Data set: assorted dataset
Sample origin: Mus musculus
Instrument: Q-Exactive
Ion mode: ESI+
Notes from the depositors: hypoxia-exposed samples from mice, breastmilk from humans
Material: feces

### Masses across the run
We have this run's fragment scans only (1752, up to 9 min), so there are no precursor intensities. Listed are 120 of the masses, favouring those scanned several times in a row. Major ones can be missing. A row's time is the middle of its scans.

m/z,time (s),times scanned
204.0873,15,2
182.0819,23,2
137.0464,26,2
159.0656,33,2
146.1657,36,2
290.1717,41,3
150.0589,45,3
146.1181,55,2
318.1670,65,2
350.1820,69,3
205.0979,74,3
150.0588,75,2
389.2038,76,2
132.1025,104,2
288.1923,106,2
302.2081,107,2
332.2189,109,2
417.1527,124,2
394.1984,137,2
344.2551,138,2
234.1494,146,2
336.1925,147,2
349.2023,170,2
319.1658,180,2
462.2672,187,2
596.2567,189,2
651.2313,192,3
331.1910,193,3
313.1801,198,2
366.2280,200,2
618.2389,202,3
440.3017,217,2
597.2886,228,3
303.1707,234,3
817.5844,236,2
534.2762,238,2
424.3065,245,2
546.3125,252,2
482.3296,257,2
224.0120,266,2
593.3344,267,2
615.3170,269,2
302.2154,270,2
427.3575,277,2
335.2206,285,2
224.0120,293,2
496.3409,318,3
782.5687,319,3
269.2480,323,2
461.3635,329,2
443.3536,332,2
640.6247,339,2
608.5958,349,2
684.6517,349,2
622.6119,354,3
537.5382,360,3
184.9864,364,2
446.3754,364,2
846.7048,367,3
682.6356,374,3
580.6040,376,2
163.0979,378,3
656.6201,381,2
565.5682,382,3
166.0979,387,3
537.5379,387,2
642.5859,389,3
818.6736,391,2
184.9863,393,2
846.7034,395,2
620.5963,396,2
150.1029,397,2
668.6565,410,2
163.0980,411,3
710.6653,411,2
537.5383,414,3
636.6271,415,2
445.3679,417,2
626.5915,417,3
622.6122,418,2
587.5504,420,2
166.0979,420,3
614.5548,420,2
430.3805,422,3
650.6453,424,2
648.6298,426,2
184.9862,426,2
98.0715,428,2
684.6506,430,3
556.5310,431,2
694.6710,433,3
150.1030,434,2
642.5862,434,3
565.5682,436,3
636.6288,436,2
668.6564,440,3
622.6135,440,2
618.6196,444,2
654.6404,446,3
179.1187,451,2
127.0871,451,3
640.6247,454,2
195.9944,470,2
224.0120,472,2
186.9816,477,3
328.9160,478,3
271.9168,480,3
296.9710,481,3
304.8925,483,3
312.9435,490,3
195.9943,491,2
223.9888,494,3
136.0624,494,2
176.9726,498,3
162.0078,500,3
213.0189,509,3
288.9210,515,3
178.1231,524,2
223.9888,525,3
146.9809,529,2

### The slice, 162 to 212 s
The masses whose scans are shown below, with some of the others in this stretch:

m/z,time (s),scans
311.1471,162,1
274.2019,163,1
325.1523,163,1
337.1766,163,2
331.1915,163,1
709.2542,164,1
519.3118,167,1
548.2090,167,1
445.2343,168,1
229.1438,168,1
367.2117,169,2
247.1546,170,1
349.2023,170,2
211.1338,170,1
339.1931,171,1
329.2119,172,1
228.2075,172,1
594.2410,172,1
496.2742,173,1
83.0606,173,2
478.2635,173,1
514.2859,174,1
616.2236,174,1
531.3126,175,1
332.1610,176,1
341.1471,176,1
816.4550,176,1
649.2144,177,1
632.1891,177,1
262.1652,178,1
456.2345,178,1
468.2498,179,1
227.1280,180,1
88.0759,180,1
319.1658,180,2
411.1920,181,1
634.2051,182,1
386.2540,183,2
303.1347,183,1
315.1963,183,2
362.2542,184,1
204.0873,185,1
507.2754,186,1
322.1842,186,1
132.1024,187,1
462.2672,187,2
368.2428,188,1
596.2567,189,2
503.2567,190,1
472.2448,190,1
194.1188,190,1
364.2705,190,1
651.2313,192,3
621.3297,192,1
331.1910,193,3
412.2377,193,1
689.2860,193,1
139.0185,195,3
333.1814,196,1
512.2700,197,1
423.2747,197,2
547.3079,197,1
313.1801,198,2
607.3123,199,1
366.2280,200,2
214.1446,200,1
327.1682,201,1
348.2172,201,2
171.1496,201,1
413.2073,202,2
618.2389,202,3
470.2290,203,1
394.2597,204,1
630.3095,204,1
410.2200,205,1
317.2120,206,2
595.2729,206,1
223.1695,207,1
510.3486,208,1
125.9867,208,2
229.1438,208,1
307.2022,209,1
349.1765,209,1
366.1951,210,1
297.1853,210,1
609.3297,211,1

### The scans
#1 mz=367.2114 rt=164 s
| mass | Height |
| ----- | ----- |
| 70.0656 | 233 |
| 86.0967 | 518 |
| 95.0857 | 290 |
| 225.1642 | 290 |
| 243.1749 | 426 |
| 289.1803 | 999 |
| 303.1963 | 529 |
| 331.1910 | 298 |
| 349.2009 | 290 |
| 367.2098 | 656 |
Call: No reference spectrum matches. No confident formula. Precursor loses H2O to 349.2009, 2 H2O to 331.1910, CH2O2 + H2O to 303.1963. By mass alone: 95.0857 C7H11+, 86.0967 C5H12N+, 70.0656 C4H8N+. Often a marker: 86.0967 (leucine or isoleucine immonium), 70.0656 (proline immonium); isomers are possible.

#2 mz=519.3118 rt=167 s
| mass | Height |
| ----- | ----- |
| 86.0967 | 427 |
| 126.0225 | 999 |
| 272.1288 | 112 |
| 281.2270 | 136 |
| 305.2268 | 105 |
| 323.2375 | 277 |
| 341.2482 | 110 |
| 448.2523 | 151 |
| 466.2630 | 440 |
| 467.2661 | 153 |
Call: Tentative composition C25H47N2O7S+.
Ranked candidates for C25H43NO7S [M+NH4]+:
CC(CC(=O)NCCS(=O)(=O)O)C1CCC2C3C(O)C(O)C4CC(O)CCC4(C)C3CCC12C (in silico): 11%
none of these: 89%

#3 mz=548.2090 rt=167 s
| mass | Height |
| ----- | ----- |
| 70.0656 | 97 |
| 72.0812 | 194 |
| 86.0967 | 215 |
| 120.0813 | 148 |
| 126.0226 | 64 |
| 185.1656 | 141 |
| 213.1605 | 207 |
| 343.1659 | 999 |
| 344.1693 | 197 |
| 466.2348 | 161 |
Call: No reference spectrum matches. No confident formula. By mass alone: 120.0813 C8H10N+, 86.0967 C5H12N+, 72.0812 C4H10N+, 70.0656 C4H8N+. Often a marker: 86.0967 (leucine or isoleucine immonium); isomers are possible.

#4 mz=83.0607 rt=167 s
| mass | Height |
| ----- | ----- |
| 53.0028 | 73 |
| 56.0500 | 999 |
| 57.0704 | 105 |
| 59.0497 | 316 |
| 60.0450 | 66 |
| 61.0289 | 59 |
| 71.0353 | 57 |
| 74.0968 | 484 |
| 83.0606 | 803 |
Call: Tentatively Fomepizole, Cc1cn[nH]c1 (C4H6N2, [M+H]+). Class: Azoles.
Ranked candidates for C4H6N2 [M+H]+:
Fomepizole, Cc1cn[nH]c1: 62%
4-methylimidazole, Cc1cnc[nH]1: 6%
none of these: 32%

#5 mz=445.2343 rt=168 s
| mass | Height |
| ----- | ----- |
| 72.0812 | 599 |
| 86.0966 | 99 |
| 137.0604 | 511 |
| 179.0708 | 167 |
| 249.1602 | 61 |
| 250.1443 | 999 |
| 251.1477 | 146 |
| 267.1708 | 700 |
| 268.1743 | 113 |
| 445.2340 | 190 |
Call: Assigned ions: 267.1708 C14H23N2O3+, 250.1443 C14H20NO3+, 137.0604 C8H9O2+, 72.0812 C4H10N+. Tentatively JBIR-94, COc1cc(CCC(=O)NCCCCNC(=O)CCc2ccc(O)c(OC)c2)ccc1O (C24H32N2O6, [M+H]+). Class: Phenols.
Ranked candidates for C24H32N2O6 [M+H]+:
JBIR-94, COc1cc(CCC(=O)NCCCCNC(=O)CCc2ccc(O)c(OC)c2)ccc1O: 70%
none of these: 30%

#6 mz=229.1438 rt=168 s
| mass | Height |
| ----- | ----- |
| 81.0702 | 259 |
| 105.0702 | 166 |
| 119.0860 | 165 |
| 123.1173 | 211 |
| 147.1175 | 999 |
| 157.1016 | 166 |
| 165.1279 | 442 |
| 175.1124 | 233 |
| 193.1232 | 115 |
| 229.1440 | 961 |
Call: Fragments: 175.1124 C12H15O+, 165.1279 C11H17O+, 157.1016 C12H13+, 147.1175 C11H15+, 123.1173 C9H15+, 81.0702 C6H9+. Level 3: C12H20O4 | [M+H]+ | FA 12:2;O2 or isomer. Only the carbons, unsaturation and extra oxygens of the chain are known. Class: fatty acid.

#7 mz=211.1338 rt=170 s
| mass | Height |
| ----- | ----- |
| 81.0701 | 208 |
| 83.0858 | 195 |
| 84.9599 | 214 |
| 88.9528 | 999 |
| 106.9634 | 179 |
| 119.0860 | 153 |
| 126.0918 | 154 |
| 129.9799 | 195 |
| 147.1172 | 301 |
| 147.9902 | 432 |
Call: Appears at about the same time as scan 6, and the two masses fit one molecule, C12H20O4, as [M+H]+ there and [M+H-H2O]+ here. Going by this scan only: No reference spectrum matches. No confident formula. Precursor loses CH2O2 + H2O to 147.1172. By mass alone: 147.1172 C11H15+, 119.0860 C9H11+, 83.0858 C6H11+, 81.0701 C6H9+.

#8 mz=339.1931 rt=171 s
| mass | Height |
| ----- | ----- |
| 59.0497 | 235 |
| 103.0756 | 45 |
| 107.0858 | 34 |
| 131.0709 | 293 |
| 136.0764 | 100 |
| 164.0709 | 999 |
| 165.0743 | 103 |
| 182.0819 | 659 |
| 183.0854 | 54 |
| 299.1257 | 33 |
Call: Tentative composition C20H28NaO3+. Another ion of the same compound would help confirm this. Much of the strong signal is not assigned to this ion.

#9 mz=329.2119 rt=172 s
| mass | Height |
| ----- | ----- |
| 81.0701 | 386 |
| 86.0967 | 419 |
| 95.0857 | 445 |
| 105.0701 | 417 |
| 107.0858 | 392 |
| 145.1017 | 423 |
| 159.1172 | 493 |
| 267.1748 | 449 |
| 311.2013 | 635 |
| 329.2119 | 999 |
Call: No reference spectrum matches. No confident formula. Precursor loses H2O to 311.2013. By mass alone: 159.1172 C12H15+, 145.1017 C11H13+, 105.0701 C8H9+, 95.0857 C7H11+, 86.0967 C5H12N+. Often a marker: 86.0967 (leucine or isoleucine immonium); isomers are possible.

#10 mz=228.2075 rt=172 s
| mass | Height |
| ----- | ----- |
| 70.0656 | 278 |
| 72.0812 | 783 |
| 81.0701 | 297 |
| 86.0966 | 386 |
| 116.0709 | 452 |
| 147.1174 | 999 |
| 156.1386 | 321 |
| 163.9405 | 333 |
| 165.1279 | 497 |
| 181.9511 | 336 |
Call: Tentative composition C12H26N3O+. The call may need more than this one scan.

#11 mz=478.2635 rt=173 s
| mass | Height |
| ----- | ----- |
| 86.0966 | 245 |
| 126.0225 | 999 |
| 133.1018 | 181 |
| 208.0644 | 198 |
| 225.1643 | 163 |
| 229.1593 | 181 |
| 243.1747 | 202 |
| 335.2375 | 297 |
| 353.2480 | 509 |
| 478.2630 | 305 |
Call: Assigned ions: 353.2480 C24H33O2+, 335.2375 C24H31O+, 126.0225 C2H8NO3S+, 86.0966 C5H12N+. [M+H-2H2O]+ of C26H43NO7S; probably CC(CCC(=O)NCCS(=O)(=O)O)C1CCC2C3C(O)CC4CC(=O)CCC4(C)C3CC(O)C12C or a near isomer. Class: Steroids and steroid derivatives.

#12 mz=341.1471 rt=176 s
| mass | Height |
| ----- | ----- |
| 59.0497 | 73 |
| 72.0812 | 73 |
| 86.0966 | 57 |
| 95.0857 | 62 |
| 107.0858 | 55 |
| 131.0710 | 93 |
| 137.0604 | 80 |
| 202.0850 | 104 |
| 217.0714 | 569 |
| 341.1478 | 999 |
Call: Tentative composition C17H22N2NaO4+. Another ion of the same compound would help confirm this.

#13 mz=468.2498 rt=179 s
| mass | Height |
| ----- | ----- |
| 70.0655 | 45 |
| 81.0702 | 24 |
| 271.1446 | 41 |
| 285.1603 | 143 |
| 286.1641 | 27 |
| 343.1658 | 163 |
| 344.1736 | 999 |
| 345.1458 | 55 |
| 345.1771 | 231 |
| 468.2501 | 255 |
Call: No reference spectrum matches. Tentative formulas, best first: C26H34N3O5+ 0.57. Top candidate: [M+H]+ of C26H33N3O5. If C26H34N3O5+: assigned ions: 345.1458 C18H21N2O5+, 343.1658 C19H23N2O4+, 285.1603 C17H21N2O2+, 271.1446 C16H19N2O2+, 70.0655 C4H8N+.

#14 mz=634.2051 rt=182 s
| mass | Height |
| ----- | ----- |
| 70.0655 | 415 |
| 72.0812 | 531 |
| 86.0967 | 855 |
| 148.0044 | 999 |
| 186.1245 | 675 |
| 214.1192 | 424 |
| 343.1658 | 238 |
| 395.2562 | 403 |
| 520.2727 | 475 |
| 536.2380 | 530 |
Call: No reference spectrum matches. No confident formula. By mass alone: 86.0967 C5H12N+, 72.0812 C4H10N+, 70.0655 C4H8N+. Often a marker: 86.0967 (leucine or isoleucine immonium), 70.0655 (proline immonium); isomers are possible.

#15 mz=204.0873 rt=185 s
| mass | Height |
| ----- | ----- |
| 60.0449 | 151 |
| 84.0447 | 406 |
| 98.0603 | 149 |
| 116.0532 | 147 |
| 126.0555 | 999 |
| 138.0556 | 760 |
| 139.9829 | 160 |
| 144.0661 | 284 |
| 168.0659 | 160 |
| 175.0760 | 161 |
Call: Assigned product ions: 138.0556 C7H8NO2+, 126.0555 C6H8NO2+, 84.0447 C4H6NO+. [M+H-H2O]+ of C8H15NO6; probably N-acetylglucosamine, CC(=O)NC1C(O)OC(CO)C(O)C1O or a near isomer. Class: Organooxygen compounds.
Ranked candidates for C8H15NO6 [M+H-H2O]+:
N-acetylglucosamine, CC(=O)NC1C(O)OC(CO)C(O)C1O: 22%
N-Acetyl-D-Mannosamine, CC(=O)NC(C=O)C(O)C(O)C(O)CO: 5%
none of these: 73%

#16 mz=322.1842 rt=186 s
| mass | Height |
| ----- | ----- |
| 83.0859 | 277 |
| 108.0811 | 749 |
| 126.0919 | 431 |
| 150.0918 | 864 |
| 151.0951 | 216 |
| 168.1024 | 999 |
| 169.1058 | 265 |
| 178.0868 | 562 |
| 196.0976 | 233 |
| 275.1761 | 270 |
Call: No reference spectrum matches. Tentative formulas, best first: C18H28NO2S+ 0.79. Top candidate: [M+H]+ of C18H27NO2S. If C18H28NO2S+: fragment formulas: 178.0868 C10H12NO2+, 168.1024 C9H14NO2+, 150.0918 C9H12NO+, 108.0811 C7H10N+.

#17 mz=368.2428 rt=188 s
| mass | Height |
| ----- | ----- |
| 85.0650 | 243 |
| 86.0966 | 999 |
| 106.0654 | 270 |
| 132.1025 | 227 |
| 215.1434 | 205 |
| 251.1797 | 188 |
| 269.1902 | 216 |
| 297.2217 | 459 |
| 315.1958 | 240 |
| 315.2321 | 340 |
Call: Assigned product ions: 315.1958 C20H27O3+, 85.0650 C5H9O+. Tentative composition C20H34NO5+.

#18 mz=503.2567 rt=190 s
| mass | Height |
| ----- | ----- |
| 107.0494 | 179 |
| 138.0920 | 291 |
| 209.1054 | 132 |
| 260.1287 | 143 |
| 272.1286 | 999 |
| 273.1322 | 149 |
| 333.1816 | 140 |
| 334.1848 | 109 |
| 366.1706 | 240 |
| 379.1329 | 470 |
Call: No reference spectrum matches. No confident formula. By mass alone: 138.0920 C8H12NO+, 107.0494 C7H7O+.

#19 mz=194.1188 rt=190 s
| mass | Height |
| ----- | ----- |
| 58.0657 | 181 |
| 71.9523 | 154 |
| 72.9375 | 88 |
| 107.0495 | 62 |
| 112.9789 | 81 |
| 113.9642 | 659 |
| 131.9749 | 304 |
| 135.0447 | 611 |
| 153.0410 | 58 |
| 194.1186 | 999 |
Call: Peaks explained: 135.0447 C8H7O2+, 107.0495 C7H7O+, 58.0657 C3H8N+. Tentative composition C11H16NO2+.

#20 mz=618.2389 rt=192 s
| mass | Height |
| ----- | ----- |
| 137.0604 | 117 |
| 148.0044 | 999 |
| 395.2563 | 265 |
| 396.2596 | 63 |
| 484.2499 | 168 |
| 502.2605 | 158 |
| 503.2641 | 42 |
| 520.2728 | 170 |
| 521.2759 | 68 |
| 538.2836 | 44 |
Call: Fragments: 538.2836 C26H45NNaO7S+, 520.2728 C26H43NNaO6S+, 148.0044 C2H7NNaO3S+, 137.0604 C8H9O2+. Tentatively 3-Sulfocholyltaurine, CC(CCC(=O)NCCS(=O)(=O)O)C1CCC2C3C(O)CC4CC(OS(=O)(=O)O)CCC4(C)C3CC(O)C12C or a related isomer (C26H45NO10S2, [M+Na]+). Class: Steroids and steroid derivatives.
Ranked candidates for C26H45NO10S2 [M+Na]+:
3-Sulfocholyltaurine, CC(CCC(=O)NCCS(=O)(=O)O)C1CCC2C3C(O)CC4CC(OS(=O)(=O)O)CCC4(C)C3CC(O)C12C: 14%
CC(CCC(=O)NCCS(=O)(=O)O)C1CCC2C3C(OS(=O)(=O)O)CC4CC(O)CCC4(C)C3CC(O)C12C: 9%
CC(CCC(=O)NCCS(=O)(=O)O)C1CCC2C3C(OS(=O)(=O)O)C(O)C4CC(O)CCC4(C)C3CCC12C: 7%
none of these: 70%

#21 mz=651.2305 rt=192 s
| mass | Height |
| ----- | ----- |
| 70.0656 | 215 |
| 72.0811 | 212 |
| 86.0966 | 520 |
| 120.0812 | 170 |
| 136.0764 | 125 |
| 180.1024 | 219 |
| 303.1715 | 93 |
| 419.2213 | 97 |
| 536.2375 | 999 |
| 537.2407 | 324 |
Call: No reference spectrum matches. No confident formula. By mass alone: 136.0764 C8H10NO+, 120.0812 C8H10N+, 86.0966 C5H12N+, 72.0811 C4H10N+, 70.0656 C4H8N+. Often a marker: 120.0812 (phenylalanine immonium), 86.0966 (leucine or isoleucine immonium), 70.0656 (proline immonium); isomers are possible.

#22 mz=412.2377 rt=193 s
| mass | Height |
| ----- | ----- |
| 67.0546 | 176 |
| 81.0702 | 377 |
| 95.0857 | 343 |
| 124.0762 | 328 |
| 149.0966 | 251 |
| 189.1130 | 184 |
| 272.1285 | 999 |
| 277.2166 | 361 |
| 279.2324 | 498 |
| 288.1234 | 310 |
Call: Tentative composition C18H38NO7S+. A better scan would help confirm this.

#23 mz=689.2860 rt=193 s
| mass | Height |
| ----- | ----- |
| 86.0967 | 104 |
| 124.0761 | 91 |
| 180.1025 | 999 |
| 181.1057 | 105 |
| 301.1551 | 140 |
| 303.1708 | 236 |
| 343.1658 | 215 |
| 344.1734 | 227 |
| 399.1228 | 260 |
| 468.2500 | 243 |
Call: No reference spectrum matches. Tentative formulas, best first: C33H45N4O10S+ 0.10. By mass alone: 124.0761 C7H10NO+, 86.0967 C5H12N+.

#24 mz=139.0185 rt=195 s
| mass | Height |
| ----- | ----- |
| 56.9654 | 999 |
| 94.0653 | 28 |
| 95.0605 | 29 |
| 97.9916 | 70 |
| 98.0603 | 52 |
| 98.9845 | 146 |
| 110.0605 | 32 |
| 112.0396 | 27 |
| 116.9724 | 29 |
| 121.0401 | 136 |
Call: Reads as inorganic or metal-containing ion. A better scan would help confirm this.

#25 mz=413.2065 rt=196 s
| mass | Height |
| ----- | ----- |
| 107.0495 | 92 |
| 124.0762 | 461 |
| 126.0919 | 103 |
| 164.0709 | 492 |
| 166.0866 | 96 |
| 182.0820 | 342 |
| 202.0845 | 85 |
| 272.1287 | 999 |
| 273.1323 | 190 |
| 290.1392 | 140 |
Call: Peaks explained: 272.1287 C16H18NO3+, 182.0820 C9H12NO3+, 164.0709 C9H10NO2+, 124.0762 C7H10NO+. Tentative composition C23H29N2O5+.

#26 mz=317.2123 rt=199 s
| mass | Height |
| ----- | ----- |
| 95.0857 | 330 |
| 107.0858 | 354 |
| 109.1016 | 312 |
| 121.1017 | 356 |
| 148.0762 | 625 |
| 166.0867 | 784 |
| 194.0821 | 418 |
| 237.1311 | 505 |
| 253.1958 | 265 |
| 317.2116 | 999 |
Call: Assigned product ions: 121.1017 C9H13+, 107.0858 C8H11+, 95.0857 C7H11+. The ion is C20H29O3+.

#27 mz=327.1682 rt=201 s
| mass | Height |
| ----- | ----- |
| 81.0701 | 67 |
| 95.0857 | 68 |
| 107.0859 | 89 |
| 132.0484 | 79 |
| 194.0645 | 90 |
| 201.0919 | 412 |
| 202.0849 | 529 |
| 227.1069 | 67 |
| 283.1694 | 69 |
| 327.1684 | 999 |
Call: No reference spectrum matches. No confident formula. By mass alone: 107.0859 C8H11+, 95.0857 C7H11+, 81.0701 C6H9+.

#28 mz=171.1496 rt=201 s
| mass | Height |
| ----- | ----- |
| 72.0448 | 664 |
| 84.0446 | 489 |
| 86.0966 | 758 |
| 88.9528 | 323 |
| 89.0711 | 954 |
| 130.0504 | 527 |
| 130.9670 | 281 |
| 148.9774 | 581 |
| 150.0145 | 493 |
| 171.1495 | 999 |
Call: The ion is C9H19N2O+. A better scan would help confirm this.

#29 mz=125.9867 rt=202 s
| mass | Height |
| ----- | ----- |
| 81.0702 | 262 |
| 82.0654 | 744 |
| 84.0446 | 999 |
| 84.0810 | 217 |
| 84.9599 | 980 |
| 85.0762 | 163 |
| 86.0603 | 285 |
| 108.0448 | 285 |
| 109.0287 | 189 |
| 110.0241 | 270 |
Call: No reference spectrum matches. No confident formula.

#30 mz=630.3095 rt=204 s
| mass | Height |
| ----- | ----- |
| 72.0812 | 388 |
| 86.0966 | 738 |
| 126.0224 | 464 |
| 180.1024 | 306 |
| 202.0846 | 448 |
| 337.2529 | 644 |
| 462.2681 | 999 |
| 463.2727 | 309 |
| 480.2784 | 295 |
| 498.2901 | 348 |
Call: The ion is C26H52N3O10S2+. Another ion of the same compound would help confirm this.

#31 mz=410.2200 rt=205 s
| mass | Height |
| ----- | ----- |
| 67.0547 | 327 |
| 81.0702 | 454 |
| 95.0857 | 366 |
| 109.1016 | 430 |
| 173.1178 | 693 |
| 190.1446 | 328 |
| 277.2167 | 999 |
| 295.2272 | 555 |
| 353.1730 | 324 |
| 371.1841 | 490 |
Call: Fragments: 173.1178 C9H17O3+, 81.0702 C6H9+. The ion is C18H36NO7S+.

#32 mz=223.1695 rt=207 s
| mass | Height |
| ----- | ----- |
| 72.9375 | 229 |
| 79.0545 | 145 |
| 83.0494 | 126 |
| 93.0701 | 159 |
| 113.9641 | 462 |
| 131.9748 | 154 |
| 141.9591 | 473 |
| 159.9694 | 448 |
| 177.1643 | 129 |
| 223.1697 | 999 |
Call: The ion is C14H23O2+. A better scan would help confirm this. Much of the strong signal is not assigned to this ion.

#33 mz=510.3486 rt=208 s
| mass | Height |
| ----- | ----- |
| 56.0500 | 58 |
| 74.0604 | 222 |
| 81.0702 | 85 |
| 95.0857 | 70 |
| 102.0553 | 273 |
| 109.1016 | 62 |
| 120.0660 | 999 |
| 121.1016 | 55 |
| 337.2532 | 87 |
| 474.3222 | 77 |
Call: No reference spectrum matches. No confident formula. By mass alone: 120.0660 C4H10NO3+, 102.0553 C4H8NO2+, 95.0857 C7H11+, 81.0702 C6H9+, 74.0604 C3H8NO+.

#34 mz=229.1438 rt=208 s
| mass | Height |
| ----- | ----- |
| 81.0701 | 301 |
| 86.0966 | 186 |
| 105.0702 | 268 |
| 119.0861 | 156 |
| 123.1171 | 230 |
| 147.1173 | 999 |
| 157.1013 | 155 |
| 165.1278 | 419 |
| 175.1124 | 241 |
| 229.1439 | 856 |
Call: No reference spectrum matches. No confident formula. Precursor loses 3 H2O to 175.1124, CH2O2 + H2O to 165.1278. By mass alone: 165.1278 C11H17O+, 123.1171 C9H15+, 86.0966 C5H12N+, 81.0701 C6H9+. Often a marker: 86.0966 (leucine or isoleucine immonium); isomers are possible.

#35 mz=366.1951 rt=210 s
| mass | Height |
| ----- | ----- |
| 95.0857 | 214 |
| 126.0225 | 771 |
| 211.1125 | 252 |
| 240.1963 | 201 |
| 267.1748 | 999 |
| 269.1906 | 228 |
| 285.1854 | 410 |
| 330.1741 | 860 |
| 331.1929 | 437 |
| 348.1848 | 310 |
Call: Probably not a sample metabolite as such: calcium adduct ion, CaC18H32NO4+.

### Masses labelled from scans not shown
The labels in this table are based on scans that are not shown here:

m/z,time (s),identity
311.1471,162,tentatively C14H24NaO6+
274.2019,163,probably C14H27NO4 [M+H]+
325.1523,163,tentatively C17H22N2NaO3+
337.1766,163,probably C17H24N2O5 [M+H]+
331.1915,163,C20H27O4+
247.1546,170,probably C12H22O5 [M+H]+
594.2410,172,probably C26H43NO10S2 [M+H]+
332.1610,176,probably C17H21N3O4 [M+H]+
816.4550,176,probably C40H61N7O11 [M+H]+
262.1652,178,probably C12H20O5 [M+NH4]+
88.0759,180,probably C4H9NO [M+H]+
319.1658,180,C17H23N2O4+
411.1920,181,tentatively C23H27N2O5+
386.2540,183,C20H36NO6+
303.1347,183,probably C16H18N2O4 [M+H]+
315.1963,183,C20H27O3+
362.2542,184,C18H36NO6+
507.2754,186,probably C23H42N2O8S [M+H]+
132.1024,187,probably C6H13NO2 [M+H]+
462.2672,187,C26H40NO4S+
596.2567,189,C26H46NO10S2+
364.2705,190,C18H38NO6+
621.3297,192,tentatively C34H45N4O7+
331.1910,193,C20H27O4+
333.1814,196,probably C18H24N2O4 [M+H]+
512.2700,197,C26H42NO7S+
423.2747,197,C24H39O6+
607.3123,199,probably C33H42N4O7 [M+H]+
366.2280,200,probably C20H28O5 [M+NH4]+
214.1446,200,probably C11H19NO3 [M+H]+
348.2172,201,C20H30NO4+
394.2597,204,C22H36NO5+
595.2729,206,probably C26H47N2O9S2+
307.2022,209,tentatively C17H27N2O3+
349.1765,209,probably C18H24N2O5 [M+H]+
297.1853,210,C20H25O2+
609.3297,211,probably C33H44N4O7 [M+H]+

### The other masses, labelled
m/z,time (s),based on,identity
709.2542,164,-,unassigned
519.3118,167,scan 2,tentatively C25H47N2O7S+
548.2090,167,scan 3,unassigned
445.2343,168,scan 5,"tentatively JBIR-94, C24H32N2O6 [M+H]+"
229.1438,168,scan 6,"tentatively FA 12:2;O2 or an isomer, C12H20O4 [M+H]+"
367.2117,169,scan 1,unassigned
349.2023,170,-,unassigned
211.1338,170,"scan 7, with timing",probably [M+H-H2O]+ of the molecule that gives 229.1438 (tentatively FA 12:2;O2 or an isomer)
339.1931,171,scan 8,tentatively C20H28NaO3+ (the spectrum may be mixed)
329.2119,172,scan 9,unassigned
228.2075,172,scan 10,tentatively C12H26N3O+
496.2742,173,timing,probably [M+H-H2O]+ of the molecule that gives 478.2635 (C26H43NO7S)
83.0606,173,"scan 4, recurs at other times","tentatively Fomepizole, C4H6N2 [M+H]+ (perhaps background, or a peak's tail)"
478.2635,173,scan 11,"likely CC(CCC(=O)NCCS(=O)(=O)O)C1CCC2C3C(O)CC4CC(=O)CCC4(C)C3CC(O)C12C or an isomer, C26H43NO7S [M+H-2H2O]+"
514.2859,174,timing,probably [M+H]+ of the molecule that gives 478.2635 (C26H43NO7S)
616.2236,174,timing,probably [M+Na]+ of the molecule that gives 594.2410 (C26H43NO10S2)
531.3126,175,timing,probably [M+NH4]+ of the molecule that gives 478.2635 (C26H43NO7S)
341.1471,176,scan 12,tentatively C17H22N2NaO4+
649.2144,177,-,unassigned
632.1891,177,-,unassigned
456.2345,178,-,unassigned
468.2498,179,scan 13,unassigned
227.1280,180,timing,probably [M+H-H2O]+ of the molecule that gives 262.1652 (C12H20O5)
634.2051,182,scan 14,unassigned
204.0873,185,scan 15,"likely N-acetylglucosamine or an isomer, C8H15NO6 [M+H-H2O]+"
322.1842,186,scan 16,unassigned
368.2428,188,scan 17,tentatively C20H34NO5+
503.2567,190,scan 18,unassigned
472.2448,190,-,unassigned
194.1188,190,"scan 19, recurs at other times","tentatively C11H16NO2+ (perhaps background, or a peak's tail)"
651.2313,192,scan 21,unassigned
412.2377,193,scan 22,tentatively C18H38NO7S+
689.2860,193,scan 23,unassigned
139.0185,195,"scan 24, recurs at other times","probably an inorganic or metal-containing ion (perhaps background, or a peak's tail)"
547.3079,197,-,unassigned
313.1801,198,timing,probably [M+H-2H2O]+ of the molecule that gives 366.2280 (C20H28O5)
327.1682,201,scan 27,unassigned
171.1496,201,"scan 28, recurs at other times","probably C9H19N2O+ (perhaps background, or a peak's tail)"
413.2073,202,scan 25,tentatively C23H29N2O5+
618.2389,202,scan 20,"tentatively 3-Sulfocholyltaurine or an isomer, C26H45NO10S2 [M+Na]+"
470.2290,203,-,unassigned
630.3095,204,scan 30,probably C26H52N3O10S2+
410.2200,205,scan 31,C18H36NO7S+
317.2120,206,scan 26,C20H29O3+
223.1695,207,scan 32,probably C14H23O2+ (the spectrum may be mixed)
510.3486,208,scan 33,unassigned
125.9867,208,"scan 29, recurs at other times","unassigned (perhaps background, or a peak's tail)"
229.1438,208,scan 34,unassigned
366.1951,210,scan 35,probably a calcium adduct ion

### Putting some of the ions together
- At 168 s, 2 masses probably come from one molecule, tentatively FA 12:2;O2 or an isomer (C12H20O4): 229.1438 [M+H]+ and 211.1338 [M+H-H2O]+.
- At 172 s, 2 masses probably come from one molecule, C26H43NO10S2: 594.2410 [M+H]+ and 616.2236 [M+Na]+.
- At 173 s, 4 masses probably come from one molecule, likely CC(CCC(=O)NCCS(=O)(=O)O)C1CCC2C3C(O)CC4CC(=O)CCC4(C)C3CC(O)C12C or an isomer (C26H43NO7S): 478.2635 [M+H-2H2O]+, 514.2859 [M+H]+, 531.3126 [M+NH4]+ and 496.2742 [M+H-H2O]+.
- At 178 s, 2 masses probably come from one molecule, C12H20O5: 262.1652 [M+NH4]+ and 227.1280 [M+H-H2O]+.
- At 200 s, 2 masses probably come from one molecule, C20H28O5: 366.2280 [M+NH4]+ and 313.1801 [M+H-2H2O]+.